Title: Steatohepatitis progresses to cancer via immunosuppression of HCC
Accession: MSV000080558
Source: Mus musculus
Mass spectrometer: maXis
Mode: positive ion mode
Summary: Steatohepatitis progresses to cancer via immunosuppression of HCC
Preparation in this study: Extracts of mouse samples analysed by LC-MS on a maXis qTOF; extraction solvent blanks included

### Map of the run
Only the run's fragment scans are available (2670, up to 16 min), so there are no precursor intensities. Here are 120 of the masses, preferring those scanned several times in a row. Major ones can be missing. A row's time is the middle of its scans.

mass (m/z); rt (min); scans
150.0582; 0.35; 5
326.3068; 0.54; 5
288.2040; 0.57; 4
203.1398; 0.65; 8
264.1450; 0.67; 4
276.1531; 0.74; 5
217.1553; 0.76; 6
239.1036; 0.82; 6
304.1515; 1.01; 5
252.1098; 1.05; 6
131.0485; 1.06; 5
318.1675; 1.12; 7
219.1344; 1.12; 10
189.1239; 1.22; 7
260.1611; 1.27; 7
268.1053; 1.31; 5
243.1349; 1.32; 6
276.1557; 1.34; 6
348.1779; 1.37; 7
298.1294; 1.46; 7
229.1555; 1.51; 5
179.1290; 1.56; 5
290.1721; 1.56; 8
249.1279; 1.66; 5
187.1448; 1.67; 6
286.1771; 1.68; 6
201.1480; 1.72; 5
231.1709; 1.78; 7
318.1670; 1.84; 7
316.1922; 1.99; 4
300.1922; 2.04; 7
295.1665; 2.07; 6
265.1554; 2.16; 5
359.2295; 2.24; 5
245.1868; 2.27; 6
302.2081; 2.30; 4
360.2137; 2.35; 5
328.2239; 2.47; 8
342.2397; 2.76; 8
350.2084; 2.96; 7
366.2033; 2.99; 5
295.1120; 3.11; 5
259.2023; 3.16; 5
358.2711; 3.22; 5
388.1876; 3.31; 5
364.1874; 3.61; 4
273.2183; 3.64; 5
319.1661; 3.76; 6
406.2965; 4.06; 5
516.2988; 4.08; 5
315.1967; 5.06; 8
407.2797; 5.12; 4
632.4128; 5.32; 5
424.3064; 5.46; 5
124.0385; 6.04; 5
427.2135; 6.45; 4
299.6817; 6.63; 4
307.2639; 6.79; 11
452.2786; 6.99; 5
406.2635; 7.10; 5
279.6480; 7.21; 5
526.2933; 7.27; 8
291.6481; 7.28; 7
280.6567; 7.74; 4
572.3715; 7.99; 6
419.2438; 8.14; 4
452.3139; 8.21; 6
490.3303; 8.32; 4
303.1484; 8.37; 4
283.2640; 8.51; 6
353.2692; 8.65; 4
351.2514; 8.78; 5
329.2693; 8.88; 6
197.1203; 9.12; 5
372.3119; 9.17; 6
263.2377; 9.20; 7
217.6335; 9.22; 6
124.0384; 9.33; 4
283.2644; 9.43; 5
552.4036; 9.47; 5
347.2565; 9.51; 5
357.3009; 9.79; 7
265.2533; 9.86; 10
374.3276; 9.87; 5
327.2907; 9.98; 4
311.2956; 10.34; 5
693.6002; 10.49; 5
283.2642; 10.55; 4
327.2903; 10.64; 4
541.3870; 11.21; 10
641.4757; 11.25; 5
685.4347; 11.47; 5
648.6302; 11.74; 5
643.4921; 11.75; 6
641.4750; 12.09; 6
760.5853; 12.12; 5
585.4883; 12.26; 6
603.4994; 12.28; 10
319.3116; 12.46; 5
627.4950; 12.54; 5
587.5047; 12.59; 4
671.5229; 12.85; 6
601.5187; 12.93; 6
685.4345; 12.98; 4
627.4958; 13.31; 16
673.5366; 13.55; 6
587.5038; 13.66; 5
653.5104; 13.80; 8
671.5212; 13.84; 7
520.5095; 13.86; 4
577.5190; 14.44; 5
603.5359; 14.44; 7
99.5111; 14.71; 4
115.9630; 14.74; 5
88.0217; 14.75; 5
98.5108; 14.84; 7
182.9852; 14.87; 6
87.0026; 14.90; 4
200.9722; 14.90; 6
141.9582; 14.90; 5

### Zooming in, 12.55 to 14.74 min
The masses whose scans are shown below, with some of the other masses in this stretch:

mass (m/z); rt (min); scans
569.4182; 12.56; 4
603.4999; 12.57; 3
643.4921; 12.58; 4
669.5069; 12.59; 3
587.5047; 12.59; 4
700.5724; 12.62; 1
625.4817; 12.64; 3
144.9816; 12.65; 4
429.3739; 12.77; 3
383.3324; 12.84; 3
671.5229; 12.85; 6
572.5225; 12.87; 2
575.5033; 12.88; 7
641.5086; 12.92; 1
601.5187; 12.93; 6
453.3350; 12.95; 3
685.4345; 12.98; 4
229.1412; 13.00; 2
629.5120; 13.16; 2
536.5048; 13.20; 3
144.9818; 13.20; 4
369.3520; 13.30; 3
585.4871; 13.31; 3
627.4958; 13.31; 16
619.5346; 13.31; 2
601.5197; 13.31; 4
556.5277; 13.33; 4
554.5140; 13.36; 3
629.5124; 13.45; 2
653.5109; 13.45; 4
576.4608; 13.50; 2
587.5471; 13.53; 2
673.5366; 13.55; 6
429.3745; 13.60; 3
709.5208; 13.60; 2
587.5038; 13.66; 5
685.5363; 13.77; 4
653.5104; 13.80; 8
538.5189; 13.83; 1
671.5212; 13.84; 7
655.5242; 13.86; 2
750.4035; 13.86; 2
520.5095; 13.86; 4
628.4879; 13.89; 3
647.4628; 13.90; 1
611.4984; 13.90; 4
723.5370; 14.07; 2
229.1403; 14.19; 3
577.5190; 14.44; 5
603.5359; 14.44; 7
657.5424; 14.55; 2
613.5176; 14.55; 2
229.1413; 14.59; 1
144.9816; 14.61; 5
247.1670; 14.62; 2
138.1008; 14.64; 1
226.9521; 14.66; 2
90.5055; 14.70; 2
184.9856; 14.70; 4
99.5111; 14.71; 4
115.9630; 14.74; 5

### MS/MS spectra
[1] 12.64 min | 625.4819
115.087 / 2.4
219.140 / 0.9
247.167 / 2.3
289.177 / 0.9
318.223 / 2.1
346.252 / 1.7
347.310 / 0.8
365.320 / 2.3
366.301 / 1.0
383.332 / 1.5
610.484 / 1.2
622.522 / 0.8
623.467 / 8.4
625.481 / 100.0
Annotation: Tentative composition C40H65O5+. This scan alone may not settle the call.

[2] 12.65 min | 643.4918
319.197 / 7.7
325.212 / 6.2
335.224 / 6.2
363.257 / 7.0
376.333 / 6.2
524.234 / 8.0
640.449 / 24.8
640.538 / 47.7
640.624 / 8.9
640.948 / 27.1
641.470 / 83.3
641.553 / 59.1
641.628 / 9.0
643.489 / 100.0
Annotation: Tentative composition C38H68NaO6+.

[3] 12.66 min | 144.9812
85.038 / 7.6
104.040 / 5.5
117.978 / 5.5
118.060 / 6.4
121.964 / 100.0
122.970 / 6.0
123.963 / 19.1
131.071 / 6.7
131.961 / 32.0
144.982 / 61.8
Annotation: Likely inorganic or metal-containing ion. (p = 0.80)

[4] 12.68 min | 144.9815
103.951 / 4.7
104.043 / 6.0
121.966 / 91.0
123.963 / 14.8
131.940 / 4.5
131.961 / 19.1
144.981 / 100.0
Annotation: Likely inorganic or metal-containing ion. (p = 0.80)

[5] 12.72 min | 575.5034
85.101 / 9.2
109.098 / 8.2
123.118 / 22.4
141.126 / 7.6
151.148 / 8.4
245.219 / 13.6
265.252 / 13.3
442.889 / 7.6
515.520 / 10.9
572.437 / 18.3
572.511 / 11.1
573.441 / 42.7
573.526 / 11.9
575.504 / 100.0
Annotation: Tentative composition C37H67O4+. The call may need more than this one scan.

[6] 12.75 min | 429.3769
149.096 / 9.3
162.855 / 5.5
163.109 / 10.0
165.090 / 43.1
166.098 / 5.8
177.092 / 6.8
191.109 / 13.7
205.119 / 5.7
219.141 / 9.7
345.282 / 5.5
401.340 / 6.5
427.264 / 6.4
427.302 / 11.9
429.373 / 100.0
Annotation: Small ions: 149.096 C10H13O+.

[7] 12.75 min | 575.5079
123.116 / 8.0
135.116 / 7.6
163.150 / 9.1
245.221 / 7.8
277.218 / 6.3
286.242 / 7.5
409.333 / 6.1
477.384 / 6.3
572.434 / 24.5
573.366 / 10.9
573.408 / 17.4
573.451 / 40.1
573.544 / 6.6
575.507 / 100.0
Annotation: Small ions: 135.116 C10H15+, 123.116 C9H15+.

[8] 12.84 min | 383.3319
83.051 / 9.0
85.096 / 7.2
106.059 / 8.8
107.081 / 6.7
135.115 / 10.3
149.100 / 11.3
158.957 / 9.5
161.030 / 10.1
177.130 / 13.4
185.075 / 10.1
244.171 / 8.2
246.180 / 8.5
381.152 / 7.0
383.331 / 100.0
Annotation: Tentative composition C27H43O+. This scan alone may not settle the call.

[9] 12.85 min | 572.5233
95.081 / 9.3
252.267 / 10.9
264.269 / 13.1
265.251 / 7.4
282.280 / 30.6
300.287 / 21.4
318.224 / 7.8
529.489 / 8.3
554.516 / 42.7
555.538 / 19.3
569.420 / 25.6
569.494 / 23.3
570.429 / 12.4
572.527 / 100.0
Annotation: Unknown.

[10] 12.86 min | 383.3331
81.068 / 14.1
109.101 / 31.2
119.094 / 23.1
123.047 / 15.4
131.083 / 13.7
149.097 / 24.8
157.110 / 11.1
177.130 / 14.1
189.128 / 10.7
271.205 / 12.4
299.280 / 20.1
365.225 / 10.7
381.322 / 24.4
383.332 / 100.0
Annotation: Small ions: 109.101 C8H13+.

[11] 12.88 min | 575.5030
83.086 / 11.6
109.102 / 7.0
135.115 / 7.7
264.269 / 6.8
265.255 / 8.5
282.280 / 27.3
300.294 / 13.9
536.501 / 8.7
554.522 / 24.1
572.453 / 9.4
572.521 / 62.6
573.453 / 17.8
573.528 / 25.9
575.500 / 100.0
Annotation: Small ions: 109.102 C8H13+, 83.086 C6H11+.

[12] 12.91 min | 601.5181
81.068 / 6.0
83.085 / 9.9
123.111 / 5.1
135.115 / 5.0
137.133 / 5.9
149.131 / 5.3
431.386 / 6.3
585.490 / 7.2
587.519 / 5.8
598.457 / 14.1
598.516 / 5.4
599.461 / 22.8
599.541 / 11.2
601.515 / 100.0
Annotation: Tentative composition C39H69O4+. This scan alone may not settle the call.

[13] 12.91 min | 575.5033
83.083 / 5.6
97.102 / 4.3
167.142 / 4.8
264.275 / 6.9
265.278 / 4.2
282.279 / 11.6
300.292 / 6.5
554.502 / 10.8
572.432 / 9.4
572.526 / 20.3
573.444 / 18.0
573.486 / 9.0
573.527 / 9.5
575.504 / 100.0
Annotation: Tentative composition C37H67O4+. The call may need more than this one scan.

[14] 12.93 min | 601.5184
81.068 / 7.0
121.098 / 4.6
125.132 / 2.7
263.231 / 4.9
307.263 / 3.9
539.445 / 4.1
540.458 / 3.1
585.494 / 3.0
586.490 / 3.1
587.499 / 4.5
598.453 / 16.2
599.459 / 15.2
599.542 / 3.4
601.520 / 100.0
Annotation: Tentative composition C39H69O4+. This scan alone may not settle the call.

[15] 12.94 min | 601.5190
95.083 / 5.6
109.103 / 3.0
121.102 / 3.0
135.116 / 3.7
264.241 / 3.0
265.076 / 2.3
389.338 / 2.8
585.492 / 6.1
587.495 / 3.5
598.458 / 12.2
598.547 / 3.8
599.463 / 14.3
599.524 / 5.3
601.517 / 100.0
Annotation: Tentative composition C39H69O4+. This scan alone may not settle the call.

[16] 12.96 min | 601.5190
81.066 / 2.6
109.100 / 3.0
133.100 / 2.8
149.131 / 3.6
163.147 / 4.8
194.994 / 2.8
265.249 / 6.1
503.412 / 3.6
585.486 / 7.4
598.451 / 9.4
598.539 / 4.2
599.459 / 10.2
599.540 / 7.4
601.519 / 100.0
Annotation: Tentative composition C39H69O4+. This scan alone may not settle the call.

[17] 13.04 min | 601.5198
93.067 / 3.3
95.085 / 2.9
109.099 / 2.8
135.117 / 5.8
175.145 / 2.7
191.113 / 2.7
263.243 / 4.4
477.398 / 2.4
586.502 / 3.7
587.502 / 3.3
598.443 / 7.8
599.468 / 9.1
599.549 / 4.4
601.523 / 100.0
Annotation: Small ions: 135.117 C10H15+, 95.085 C7H11+.

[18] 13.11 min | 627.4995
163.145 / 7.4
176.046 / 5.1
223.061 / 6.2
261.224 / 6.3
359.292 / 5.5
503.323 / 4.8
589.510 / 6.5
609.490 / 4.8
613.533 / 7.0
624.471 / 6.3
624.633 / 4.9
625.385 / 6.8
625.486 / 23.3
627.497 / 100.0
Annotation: Tentative composition C38H68NaO5+. This scan alone may not settle the call.

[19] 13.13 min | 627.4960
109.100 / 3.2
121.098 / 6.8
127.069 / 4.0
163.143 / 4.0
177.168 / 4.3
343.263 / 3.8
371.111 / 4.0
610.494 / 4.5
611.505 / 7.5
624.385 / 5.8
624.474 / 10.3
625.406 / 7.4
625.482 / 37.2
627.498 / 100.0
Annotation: Tentative composition C40H67O5+. This scan alone may not settle the call.

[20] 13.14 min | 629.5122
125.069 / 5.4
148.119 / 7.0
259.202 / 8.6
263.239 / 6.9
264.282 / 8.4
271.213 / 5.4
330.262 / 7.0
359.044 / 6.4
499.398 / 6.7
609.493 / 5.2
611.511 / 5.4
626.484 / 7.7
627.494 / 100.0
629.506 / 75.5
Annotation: Formula candidates: C35H69N2O7+ 0.14.

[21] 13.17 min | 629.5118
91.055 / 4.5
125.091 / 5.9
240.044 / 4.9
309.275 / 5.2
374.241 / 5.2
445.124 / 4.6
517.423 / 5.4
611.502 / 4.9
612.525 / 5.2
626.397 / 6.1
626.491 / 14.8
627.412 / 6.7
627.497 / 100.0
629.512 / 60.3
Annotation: Tentative composition C38H70NaO5+. Another ion of the same compound would help confirm this.

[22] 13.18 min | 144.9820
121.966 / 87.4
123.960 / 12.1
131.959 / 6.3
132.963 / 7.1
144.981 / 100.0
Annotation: Likely inorganic or metal-containing ion. (p = 0.80)

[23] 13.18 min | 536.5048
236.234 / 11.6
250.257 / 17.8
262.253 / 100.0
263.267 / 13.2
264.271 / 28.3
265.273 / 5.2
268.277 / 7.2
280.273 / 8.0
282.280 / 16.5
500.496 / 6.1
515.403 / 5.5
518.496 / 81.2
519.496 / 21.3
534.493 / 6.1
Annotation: Probably Cer 34:2;O2, C34H65NO3, as [M+H]+.

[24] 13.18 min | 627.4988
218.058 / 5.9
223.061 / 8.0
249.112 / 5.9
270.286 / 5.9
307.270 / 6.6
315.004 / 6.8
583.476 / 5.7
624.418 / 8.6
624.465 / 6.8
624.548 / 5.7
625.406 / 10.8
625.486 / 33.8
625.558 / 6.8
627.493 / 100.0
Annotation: Tentative composition C40H67O5+. This scan alone may not settle the call.

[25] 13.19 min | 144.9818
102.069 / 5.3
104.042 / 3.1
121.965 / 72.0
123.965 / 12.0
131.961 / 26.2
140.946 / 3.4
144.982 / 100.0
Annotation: Likely inorganic or metal-containing ion. (p = 0.80)

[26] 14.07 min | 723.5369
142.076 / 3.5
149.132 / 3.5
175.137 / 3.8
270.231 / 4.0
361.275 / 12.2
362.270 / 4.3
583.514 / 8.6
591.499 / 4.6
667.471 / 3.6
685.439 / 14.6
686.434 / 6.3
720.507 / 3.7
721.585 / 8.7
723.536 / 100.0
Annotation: Losses from the precursor: C4H8 to 667.471. Small ions: 149.132 C11H17+.

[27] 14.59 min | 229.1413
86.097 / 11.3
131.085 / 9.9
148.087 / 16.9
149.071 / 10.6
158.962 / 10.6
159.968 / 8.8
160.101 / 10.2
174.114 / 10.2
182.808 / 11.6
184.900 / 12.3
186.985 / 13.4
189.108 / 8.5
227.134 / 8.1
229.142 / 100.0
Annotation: Small ions: 148.087 C8H10N3+.

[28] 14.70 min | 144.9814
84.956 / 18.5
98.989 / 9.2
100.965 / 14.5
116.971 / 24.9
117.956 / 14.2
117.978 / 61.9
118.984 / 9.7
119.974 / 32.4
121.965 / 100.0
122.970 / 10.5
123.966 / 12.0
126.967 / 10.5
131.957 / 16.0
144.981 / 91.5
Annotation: Likely inorganic or metal-containing ion. (p = 0.80)

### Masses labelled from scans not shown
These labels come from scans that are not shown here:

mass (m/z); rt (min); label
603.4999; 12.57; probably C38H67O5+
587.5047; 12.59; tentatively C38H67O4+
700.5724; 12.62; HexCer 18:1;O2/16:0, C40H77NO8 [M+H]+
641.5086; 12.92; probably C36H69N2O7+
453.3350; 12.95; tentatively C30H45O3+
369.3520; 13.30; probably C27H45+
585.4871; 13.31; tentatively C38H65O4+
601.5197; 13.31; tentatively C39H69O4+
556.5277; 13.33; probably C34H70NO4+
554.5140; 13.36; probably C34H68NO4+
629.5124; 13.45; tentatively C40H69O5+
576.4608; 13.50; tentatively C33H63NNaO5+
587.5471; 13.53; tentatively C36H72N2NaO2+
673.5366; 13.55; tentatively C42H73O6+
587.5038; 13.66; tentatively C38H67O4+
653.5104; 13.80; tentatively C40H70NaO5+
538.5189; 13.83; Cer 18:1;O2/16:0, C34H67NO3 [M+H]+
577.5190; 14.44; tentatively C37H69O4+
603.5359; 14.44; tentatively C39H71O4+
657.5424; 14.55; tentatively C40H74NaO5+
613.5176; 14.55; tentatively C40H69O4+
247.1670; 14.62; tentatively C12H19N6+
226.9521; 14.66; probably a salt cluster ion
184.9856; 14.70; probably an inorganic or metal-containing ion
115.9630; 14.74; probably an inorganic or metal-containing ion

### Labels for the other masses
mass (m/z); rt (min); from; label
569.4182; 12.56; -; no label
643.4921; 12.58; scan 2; tentatively C38H68NaO6+
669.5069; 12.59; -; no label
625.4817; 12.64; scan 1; tentatively C40H65O5+
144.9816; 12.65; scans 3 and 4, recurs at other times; probably an inorganic or metal-containing ion (perhaps background, or a peak's tail)
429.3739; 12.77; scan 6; no label
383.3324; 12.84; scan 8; tentatively C27H43O+
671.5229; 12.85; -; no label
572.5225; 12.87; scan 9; no label
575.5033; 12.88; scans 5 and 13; tentatively C37H67O4+
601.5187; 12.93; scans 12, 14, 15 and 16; tentatively C39H69O4+
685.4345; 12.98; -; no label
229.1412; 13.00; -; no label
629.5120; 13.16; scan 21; tentatively C38H70NaO5+
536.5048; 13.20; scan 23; likely Cer 34:2;O2, C34H65NO3 [M+H]+
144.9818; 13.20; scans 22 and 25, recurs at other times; probably an inorganic or metal-containing ion (perhaps background, or a peak's tail)
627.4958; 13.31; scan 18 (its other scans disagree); tentatively C38H68NaO5+
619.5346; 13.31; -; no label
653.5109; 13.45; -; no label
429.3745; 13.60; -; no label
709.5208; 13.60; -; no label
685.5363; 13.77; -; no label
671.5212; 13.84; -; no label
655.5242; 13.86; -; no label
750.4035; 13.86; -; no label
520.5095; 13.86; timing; probably [M+H-H2O]+ of the molecule that gives 538.5189 (Cer 18:1;O2/16:0)
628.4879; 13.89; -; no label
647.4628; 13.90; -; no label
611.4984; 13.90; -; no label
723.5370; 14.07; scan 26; no label
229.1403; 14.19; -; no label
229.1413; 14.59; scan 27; no label
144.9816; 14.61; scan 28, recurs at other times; probably an inorganic or metal-containing ion (perhaps background, or a peak's tail)
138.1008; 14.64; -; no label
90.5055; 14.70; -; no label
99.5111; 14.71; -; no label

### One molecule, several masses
- At 13.83 min, 2 masses probably come from one molecule, Cer 18:1;O2/16:0 (C34H67NO3): 538.5189 [M+H]+ and 520.5095 [M+H-H2O]+.